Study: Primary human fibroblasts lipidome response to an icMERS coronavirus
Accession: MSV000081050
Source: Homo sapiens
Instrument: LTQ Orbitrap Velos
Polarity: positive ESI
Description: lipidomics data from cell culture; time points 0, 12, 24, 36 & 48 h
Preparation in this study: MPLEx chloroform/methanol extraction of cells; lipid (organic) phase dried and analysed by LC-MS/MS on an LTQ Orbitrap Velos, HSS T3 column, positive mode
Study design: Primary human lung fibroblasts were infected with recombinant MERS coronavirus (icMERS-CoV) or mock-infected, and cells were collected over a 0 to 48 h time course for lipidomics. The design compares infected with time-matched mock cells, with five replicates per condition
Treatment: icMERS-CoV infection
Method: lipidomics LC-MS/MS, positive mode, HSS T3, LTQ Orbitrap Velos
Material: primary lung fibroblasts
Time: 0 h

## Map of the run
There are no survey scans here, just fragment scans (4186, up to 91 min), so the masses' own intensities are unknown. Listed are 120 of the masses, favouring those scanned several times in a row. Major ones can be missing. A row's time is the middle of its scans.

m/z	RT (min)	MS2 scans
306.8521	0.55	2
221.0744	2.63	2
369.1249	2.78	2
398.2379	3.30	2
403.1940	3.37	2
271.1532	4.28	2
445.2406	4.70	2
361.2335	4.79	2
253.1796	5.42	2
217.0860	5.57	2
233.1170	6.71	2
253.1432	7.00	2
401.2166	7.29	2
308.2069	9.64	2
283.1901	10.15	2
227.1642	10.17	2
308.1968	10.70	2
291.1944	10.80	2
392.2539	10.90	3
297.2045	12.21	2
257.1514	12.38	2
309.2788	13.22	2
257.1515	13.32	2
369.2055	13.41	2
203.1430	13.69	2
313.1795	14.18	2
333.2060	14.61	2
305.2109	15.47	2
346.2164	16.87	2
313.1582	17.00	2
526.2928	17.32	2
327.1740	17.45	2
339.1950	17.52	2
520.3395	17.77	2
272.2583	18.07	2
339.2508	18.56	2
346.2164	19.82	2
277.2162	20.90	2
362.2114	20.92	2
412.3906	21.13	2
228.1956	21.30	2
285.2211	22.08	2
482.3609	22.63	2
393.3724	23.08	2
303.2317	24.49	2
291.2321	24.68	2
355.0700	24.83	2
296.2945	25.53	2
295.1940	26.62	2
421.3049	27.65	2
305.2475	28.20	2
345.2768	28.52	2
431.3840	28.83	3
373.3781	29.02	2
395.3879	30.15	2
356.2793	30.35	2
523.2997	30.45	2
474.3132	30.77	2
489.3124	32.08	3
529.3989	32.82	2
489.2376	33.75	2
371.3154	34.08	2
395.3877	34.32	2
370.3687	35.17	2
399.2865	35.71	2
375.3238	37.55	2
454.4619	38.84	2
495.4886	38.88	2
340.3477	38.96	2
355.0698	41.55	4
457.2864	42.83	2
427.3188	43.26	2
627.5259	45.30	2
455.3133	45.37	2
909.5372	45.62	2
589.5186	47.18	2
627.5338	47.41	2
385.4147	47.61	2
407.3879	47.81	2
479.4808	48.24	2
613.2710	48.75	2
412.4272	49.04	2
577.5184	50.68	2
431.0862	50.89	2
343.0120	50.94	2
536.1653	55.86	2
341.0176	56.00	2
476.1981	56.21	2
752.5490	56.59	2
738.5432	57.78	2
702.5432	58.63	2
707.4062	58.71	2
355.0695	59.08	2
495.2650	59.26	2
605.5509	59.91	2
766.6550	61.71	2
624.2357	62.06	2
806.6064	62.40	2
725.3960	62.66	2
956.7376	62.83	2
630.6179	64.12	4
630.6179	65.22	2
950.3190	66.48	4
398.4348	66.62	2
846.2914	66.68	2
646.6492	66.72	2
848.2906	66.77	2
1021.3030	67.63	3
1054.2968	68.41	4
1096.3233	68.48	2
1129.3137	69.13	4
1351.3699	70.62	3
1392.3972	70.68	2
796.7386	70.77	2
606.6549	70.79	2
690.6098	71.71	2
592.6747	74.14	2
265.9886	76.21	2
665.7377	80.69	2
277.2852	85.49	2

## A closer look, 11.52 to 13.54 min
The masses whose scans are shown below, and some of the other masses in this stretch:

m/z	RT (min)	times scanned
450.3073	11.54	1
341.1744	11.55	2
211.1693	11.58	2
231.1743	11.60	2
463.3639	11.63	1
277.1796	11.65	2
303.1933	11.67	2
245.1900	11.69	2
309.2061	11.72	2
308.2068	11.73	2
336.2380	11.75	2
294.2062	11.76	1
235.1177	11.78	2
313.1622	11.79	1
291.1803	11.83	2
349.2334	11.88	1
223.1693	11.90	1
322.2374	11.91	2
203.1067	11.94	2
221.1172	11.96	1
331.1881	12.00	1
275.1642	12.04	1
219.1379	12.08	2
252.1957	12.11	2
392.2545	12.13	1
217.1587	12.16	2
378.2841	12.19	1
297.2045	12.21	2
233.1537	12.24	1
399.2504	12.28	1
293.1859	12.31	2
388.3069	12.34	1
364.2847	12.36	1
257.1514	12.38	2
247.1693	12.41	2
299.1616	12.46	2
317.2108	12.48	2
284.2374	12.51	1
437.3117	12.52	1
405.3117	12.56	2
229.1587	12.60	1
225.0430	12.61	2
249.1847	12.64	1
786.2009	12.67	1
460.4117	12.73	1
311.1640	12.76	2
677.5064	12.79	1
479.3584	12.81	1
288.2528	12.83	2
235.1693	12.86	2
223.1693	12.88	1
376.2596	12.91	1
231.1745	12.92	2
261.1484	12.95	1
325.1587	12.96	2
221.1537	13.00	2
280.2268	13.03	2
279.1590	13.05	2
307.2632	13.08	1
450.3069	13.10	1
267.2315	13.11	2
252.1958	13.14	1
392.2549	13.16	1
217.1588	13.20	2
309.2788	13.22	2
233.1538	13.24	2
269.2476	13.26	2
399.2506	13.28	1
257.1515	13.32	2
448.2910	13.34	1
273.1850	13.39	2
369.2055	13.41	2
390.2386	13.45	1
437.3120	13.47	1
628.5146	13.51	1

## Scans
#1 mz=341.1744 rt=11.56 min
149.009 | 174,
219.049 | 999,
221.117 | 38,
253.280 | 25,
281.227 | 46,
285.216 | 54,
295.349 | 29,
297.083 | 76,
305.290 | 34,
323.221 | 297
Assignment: Ion formula C21H25O4+; adduct and structure open. A better scan would help confirm this. Some main peaks are unassigned, so the spectrum may be mixed.

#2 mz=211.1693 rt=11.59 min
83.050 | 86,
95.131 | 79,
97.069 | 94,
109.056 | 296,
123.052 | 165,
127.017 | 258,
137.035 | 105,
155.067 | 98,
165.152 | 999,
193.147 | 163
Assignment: Ion formula C13H23O2+; adduct and structure open. A better scan would help confirm this. Some main peaks are unassigned, so the spectrum may be mixed.

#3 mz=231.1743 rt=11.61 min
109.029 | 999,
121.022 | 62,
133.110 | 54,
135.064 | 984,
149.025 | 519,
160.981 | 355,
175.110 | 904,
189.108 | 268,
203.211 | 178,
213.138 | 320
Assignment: Ion formula C16H23O+; adduct and structure open. A better scan would help confirm this. Some main peaks are unassigned, so the spectrum may be mixed.

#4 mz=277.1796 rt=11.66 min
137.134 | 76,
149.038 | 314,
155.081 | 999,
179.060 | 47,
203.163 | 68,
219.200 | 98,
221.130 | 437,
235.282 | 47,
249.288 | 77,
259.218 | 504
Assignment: Ion formula probably C17H25O3+. Some main peaks are unassigned, so the spectrum may be mixed.

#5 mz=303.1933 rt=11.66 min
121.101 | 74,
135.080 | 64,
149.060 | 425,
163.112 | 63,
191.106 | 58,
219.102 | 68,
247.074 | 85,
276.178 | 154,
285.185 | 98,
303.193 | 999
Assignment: By mass alone: 163.112 C11H15O+, 135.080 C9H11O+, 121.101 C9H13+.

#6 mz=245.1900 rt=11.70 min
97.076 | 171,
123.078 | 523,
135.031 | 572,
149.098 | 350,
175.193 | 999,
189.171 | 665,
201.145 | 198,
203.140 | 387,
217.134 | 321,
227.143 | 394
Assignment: Ion formula C17H25O+; adduct and structure open. A better scan would help confirm this. Some main peaks are unassigned, so the spectrum may be mixed.

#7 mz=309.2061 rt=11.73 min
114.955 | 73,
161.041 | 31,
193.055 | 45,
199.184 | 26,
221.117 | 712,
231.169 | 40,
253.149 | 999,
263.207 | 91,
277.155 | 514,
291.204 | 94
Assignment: Ion formula C18H29O4+; adduct and structure open. A better scan would help confirm this. Some main peaks are unassigned, so the spectrum may be mixed.

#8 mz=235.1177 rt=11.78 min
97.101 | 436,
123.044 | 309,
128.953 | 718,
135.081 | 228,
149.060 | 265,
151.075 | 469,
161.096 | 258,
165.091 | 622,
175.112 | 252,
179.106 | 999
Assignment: By mass alone: 97.101 C7H13+.

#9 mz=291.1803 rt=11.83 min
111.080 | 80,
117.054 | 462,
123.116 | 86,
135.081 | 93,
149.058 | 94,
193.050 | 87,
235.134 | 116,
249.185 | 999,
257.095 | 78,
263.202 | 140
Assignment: Ion formula probably C14H27O6+. Another ion of the same compound would help confirm this.

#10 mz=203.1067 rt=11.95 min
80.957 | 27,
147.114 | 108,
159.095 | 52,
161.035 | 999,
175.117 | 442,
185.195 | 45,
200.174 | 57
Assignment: Ion formula C13H15O2+; adduct and structure open. A better scan would help confirm this. Some main peaks are unassigned, so the spectrum may be mixed.

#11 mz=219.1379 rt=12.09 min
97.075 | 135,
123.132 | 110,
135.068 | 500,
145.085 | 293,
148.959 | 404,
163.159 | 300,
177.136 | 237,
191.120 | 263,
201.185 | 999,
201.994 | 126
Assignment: Ion formula C14H19O2+; adduct and structure open. A better scan would help confirm this. Some main peaks are unassigned, so the spectrum may be mixed.

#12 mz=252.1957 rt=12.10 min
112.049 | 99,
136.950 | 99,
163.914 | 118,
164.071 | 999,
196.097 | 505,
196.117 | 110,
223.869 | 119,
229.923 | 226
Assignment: Ion formula probably C15H26NO2+. A better scan would help confirm this.

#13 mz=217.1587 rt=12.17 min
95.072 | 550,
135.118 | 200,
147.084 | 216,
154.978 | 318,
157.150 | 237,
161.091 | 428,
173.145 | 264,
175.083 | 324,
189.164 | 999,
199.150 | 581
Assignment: Ion formula probably C15H21O+. Some main peaks are unassigned, so the spectrum may be mixed.

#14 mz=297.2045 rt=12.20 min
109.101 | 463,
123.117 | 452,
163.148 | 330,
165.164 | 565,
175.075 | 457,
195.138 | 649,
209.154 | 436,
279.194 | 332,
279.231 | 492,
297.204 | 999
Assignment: Losses from the precursor: H2O to 279.194. By mass alone: 165.164 C12H21+, 163.148 C12H19+, 123.117 C9H15+, 109.101 C8H13+.

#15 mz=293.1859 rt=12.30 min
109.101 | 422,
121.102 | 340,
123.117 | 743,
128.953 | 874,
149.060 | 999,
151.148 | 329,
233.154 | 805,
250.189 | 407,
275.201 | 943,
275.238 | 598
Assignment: Ion formula probably C16H25N2O3+.

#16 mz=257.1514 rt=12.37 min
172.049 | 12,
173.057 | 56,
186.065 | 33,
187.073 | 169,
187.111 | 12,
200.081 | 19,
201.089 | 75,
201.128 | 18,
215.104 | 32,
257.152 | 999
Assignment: C15H22NaO2+; most likely C15H22O2 as [M+Na]+. No structure assigned. Another ion of the same compound would help confirm this. Estimated probability 0.84.
Peak assignments:
- 173.057 = C9H10NaO2+
- 186.065 = C10H11NaO2+•
- 187.073 = C10H12NaO2+
- 187.111 = C13H15O+
- 200.081 = C11H13NaO2+•
- 201.089 = C11H14NaO2+
- 201.128 = C14H17O+
- 215.104 = C12H16NaO2+
- 257.152 = precursor

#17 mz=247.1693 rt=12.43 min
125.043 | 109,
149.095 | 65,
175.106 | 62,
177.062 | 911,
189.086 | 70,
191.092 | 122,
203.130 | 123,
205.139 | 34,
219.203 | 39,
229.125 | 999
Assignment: Ion formula C16H23O2+; adduct and structure open. A better scan would help confirm this. Some main peaks are unassigned, so the spectrum may be mixed.

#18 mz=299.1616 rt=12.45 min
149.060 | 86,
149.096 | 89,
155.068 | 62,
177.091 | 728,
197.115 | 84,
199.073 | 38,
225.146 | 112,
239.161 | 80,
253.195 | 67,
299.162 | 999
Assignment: Ion formula probably C17H24NaO3+. Another ion of the same compound would help confirm this. Estimated probability 0.83.
Peak assignments:
- 149.060 = C9H9O2+
- 149.096 = C10H13O+
- 155.068 = C6H12NaO3+
- 177.091 = C11H13O2+
- 197.115 = C9H18NaO3+
- 199.073 = C11H12NaO2+
- 299.162 = precursor

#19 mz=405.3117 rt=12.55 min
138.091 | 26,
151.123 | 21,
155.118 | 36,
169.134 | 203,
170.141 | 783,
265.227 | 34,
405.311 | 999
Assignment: Tentative formulas, best first: C24H41N2O3+ 0.68. Top candidate: [M+H]+ of C24H40N2O3. Assuming C24H41N2O3+: peaks explained: 265.227 C16H29N2O+, 169.134 C9H17N2O+, 155.118 C8H15N2O+.

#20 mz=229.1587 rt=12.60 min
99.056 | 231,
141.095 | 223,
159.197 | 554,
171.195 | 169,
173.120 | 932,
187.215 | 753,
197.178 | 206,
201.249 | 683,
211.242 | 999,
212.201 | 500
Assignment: Ion formula C16H21O+; adduct and structure open. A better scan would help confirm this. Some main peaks are unassigned, so the spectrum may be mixed.

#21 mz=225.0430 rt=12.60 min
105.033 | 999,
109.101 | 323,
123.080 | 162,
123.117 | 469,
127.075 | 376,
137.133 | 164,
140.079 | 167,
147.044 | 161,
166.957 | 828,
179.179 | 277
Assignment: By mass alone: 127.075 C7H11O2+.

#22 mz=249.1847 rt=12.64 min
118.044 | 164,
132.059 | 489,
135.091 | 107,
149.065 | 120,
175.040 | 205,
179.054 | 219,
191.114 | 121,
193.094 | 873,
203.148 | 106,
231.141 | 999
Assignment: Ion formula C16H25O2+; adduct and structure open. A better scan would help confirm this. Some main peaks are unassigned, so the spectrum may be mixed.

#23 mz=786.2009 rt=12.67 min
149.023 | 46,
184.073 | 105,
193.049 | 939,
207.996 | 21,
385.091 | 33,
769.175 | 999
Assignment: [M+NH4]+ of C40H32O16, probably O=C1OCCOC(=O)c2ccc(cc2)C(=O)OCCOC(=O)c2ccc(cc2)C(=O)OCCOC(=O)c2ccc(cc2)C(=O)OCCOC(=O)c2ccc1cc2. Estimated probability 0.71.
Possible structures for C40H32O16 [M+NH4]+ (probability):
- O=C1OCCOC(=O)c2ccc(cc2)C(=O)OCCOC(=O)c2ccc(cc2)C(=O)OCCOC(=O)c2ccc(cc2)C(=O)OCCOC(=O)c2ccc1cc2 71%
- none of these 29%
Peak assignments:
- 149.023 = C8H5O3+
- 193.049 = C10H9O4+
- 769.175 = C40H33O16+

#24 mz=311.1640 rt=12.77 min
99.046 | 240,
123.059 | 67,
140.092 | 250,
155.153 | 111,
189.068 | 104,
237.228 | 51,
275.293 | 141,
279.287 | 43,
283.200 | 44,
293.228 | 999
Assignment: Ion formula C20H23O3+; adduct and structure open. A better scan would help confirm this. Some main peaks are unassigned, so the spectrum may be mixed.

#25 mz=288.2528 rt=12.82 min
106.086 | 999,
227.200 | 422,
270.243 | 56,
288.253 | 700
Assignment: Tentatively Lauryl diethanolamide, CCCCCCCCCCCC(=O)N(CCO)CCO or a related isomer (C16H33NO3, [M+H]+). Estimated probability 0.67.
Peak assignments:
- 106.086 = C4H12NO2+
- 227.200 = C14H27O2+
- 270.243 = C16H32NO2+
- 288.253 = precursor

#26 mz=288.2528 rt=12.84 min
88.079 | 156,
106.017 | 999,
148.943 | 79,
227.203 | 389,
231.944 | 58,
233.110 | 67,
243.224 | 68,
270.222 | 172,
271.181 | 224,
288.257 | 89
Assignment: Ion formula probably C16H34NO3+. Some main peaks are unassigned, so the spectrum may be mixed.

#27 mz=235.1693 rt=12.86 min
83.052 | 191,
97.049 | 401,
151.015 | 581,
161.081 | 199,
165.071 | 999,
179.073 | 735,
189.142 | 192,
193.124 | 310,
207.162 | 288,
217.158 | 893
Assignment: Ion formula probably C15H23O2+. Some main peaks are unassigned, so the spectrum may be mixed.

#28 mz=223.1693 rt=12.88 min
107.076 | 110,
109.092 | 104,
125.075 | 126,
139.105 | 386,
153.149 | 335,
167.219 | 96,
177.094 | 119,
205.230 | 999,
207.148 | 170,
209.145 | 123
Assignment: Ion formula probably C14H23O2+. A better scan would help confirm this. Some main peaks are unassigned, so the spectrum may be mixed.

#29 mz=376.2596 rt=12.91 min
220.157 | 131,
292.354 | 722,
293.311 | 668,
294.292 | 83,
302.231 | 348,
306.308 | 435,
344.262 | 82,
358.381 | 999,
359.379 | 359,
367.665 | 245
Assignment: Ion formula probably C21H34N3O3+. A better scan would help confirm this.

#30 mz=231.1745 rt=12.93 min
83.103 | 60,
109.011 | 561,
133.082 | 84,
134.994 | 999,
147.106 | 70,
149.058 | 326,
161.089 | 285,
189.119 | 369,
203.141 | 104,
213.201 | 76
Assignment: Ion formula C16H23O+; adduct and structure open. A better scan would help confirm this. Some main peaks are unassigned, so the spectrum may be mixed.

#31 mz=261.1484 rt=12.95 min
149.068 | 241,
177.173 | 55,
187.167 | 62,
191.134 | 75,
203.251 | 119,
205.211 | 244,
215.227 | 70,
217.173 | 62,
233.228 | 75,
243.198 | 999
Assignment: Ion formula C16H21O3+; adduct and structure open. A better scan would help confirm this. Some main peaks are unassigned, so the spectrum may be mixed.

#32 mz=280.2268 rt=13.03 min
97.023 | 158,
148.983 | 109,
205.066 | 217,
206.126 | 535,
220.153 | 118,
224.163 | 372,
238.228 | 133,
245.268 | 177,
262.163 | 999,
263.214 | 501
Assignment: Ion formula probably C17H30NO2+. Some main peaks are unassigned, so the spectrum may be mixed.

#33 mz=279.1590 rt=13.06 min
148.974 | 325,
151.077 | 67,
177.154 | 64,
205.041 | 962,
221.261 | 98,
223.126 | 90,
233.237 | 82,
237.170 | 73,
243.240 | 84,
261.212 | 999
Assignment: Ion formula C16H23O4+; adduct and structure open. A better scan would help confirm this. Some main peaks are unassigned, so the spectrum may be mixed.

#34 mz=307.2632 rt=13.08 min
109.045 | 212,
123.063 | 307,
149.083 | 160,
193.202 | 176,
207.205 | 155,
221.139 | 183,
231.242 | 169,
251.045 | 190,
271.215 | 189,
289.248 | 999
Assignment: Ion formula probably C20H35O2+. Some main peaks are unassigned, so the spectrum may be mixed.

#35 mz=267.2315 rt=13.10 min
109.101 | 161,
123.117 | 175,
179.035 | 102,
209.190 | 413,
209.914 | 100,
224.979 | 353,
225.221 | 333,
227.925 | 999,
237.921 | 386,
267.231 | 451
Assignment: C17H31O2+; most likely C17H30O2 as [M+H]+. No structure assigned.

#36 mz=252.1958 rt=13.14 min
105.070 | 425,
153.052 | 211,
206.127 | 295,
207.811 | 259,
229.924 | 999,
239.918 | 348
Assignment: Ion formula probably C15H26NO2+. Another ion of the same compound would help confirm this.

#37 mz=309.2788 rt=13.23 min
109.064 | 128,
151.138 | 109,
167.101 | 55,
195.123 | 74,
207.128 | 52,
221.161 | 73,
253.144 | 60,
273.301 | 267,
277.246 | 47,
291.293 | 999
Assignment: Ion formula probably C20H37O2+. Some main peaks are unassigned, so the spectrum may be mixed.

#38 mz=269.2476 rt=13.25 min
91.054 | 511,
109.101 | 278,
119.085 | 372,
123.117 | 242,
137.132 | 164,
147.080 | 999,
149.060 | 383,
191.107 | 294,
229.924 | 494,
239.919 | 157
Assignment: C17H33O2+; most likely C17H32O2 as [M+H]+. No structure assigned.

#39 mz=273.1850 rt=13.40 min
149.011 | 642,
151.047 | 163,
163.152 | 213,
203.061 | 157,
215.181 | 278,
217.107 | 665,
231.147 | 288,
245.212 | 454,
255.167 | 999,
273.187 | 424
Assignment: Ion formula C18H25O2+; adduct and structure open. A better scan would help confirm this. Some main peaks are unassigned, so the spectrum may be mixed.

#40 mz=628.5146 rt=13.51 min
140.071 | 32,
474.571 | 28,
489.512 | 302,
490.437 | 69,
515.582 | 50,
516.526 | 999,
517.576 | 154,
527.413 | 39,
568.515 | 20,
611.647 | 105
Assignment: Reads as inorganic or metal-containing ion. Estimated probability 0.65.

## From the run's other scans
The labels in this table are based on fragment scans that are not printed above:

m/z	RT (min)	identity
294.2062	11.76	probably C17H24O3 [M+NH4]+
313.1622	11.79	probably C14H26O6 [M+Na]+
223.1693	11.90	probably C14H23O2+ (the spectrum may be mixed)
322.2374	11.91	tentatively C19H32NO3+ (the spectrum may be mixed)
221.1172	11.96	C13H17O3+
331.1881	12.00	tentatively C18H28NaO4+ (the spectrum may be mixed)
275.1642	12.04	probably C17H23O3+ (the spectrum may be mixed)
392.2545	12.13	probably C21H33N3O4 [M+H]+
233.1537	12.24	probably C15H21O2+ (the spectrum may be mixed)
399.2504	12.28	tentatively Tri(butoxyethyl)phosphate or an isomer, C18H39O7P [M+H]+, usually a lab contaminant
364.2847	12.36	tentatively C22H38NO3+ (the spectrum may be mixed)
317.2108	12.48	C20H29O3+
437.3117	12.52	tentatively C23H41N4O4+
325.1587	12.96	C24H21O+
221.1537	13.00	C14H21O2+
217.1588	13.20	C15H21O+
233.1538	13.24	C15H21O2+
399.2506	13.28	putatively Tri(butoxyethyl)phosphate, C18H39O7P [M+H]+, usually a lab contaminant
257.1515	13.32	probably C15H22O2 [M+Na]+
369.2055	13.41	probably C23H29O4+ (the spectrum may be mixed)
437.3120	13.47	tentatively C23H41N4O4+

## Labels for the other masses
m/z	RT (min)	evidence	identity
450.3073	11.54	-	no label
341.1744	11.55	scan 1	probably C21H25O4+ (the spectrum may be mixed)
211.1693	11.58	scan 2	probably C13H23O2+ (the spectrum may be mixed)
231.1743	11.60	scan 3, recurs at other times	probably C16H23O+ (the spectrum may be mixed) (perhaps background, or a peak's tail)
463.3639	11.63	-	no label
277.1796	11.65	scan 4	tentatively C17H25O3+ (the spectrum may be mixed)
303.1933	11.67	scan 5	no label
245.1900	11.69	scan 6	probably C17H25O+ (the spectrum may be mixed)
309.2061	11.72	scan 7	probably C18H29O4+ (the spectrum may be mixed)
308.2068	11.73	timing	probably [M+NH4]+ of the molecule that gives 313.1622 (C14H26O6)
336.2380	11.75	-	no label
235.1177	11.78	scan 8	no label
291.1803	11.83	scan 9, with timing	probably [M+H]+ of the molecule that gives 313.1622 (C14H26O6)
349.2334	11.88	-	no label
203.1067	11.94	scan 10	probably C13H15O2+ (the spectrum may be mixed)
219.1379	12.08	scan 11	probably C14H19O2+ (the spectrum may be mixed)
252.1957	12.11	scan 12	tentatively C15H26NO2+
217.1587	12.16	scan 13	tentatively C15H21O+ (the spectrum may be mixed)
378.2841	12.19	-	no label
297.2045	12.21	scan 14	no label
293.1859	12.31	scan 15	tentatively C16H25N2O3+
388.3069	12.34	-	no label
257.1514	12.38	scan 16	probably C15H22O2 [M+Na]+
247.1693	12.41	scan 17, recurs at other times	probably C16H23O2+ (the spectrum may be mixed) (perhaps background, or a peak's tail)
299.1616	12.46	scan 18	tentatively C17H24NaO3+
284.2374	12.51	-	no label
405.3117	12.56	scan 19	no label
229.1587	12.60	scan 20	probably C16H21O+ (the spectrum may be mixed)
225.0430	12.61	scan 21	no label
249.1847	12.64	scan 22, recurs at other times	probably C16H25O2+ (the spectrum may be mixed) (perhaps background, or a peak's tail)
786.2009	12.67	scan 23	likely O=C1OCCOC(=O)c2ccc(cc2)C(=O)OCCOC(=O)c2ccc(cc2)C(=O)OCCOC(=O)c2ccc(cc2)C(=O)OCCOC(=O)c2ccc1cc2, C40H32O16 [M+NH4]+, usually a lab contaminant
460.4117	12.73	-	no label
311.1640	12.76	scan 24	probably C20H23O3+ (the spectrum may be mixed)
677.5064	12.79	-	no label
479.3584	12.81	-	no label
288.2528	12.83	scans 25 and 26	tentatively Lauryl diethanolamide or an isomer, C16H33NO3 [M+H]+, usually a lab contaminant
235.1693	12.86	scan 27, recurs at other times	tentatively C15H23O2+ (the spectrum may be mixed) (perhaps background, or a peak's tail)
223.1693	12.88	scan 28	tentatively C14H23O2+ (the spectrum may be mixed)
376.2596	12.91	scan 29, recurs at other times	tentatively C21H34N3O3+ (perhaps background, or a peak's tail)
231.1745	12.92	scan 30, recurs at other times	probably C16H23O+ (the spectrum may be mixed) (perhaps background, or a peak's tail)
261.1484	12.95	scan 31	probably C16H21O3+ (the spectrum may be mixed)
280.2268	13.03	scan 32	tentatively C17H30NO2+ (the spectrum may be mixed)
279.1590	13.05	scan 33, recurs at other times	probably C16H23O4+ (the spectrum may be mixed) (perhaps background, or a peak's tail)
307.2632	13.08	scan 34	tentatively C20H35O2+ (the spectrum may be mixed)
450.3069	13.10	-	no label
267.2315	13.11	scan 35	probably C17H30O2 [M+H]+
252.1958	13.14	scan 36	tentatively C15H26NO2+
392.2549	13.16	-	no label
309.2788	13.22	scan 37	tentatively C20H37O2+ (the spectrum may be mixed)
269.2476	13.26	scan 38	probably C17H32O2 [M+H]+
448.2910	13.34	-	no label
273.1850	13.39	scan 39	probably C18H25O2+ (the spectrum may be mixed)
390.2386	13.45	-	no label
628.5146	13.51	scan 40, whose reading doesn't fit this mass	no label

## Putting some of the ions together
- At 11.79 min, 3 masses probably come from one molecule, C14H26O6: 313.1622 [M+Na]+, 291.1803 [M+H]+ and 308.2068 [M+NH4]+.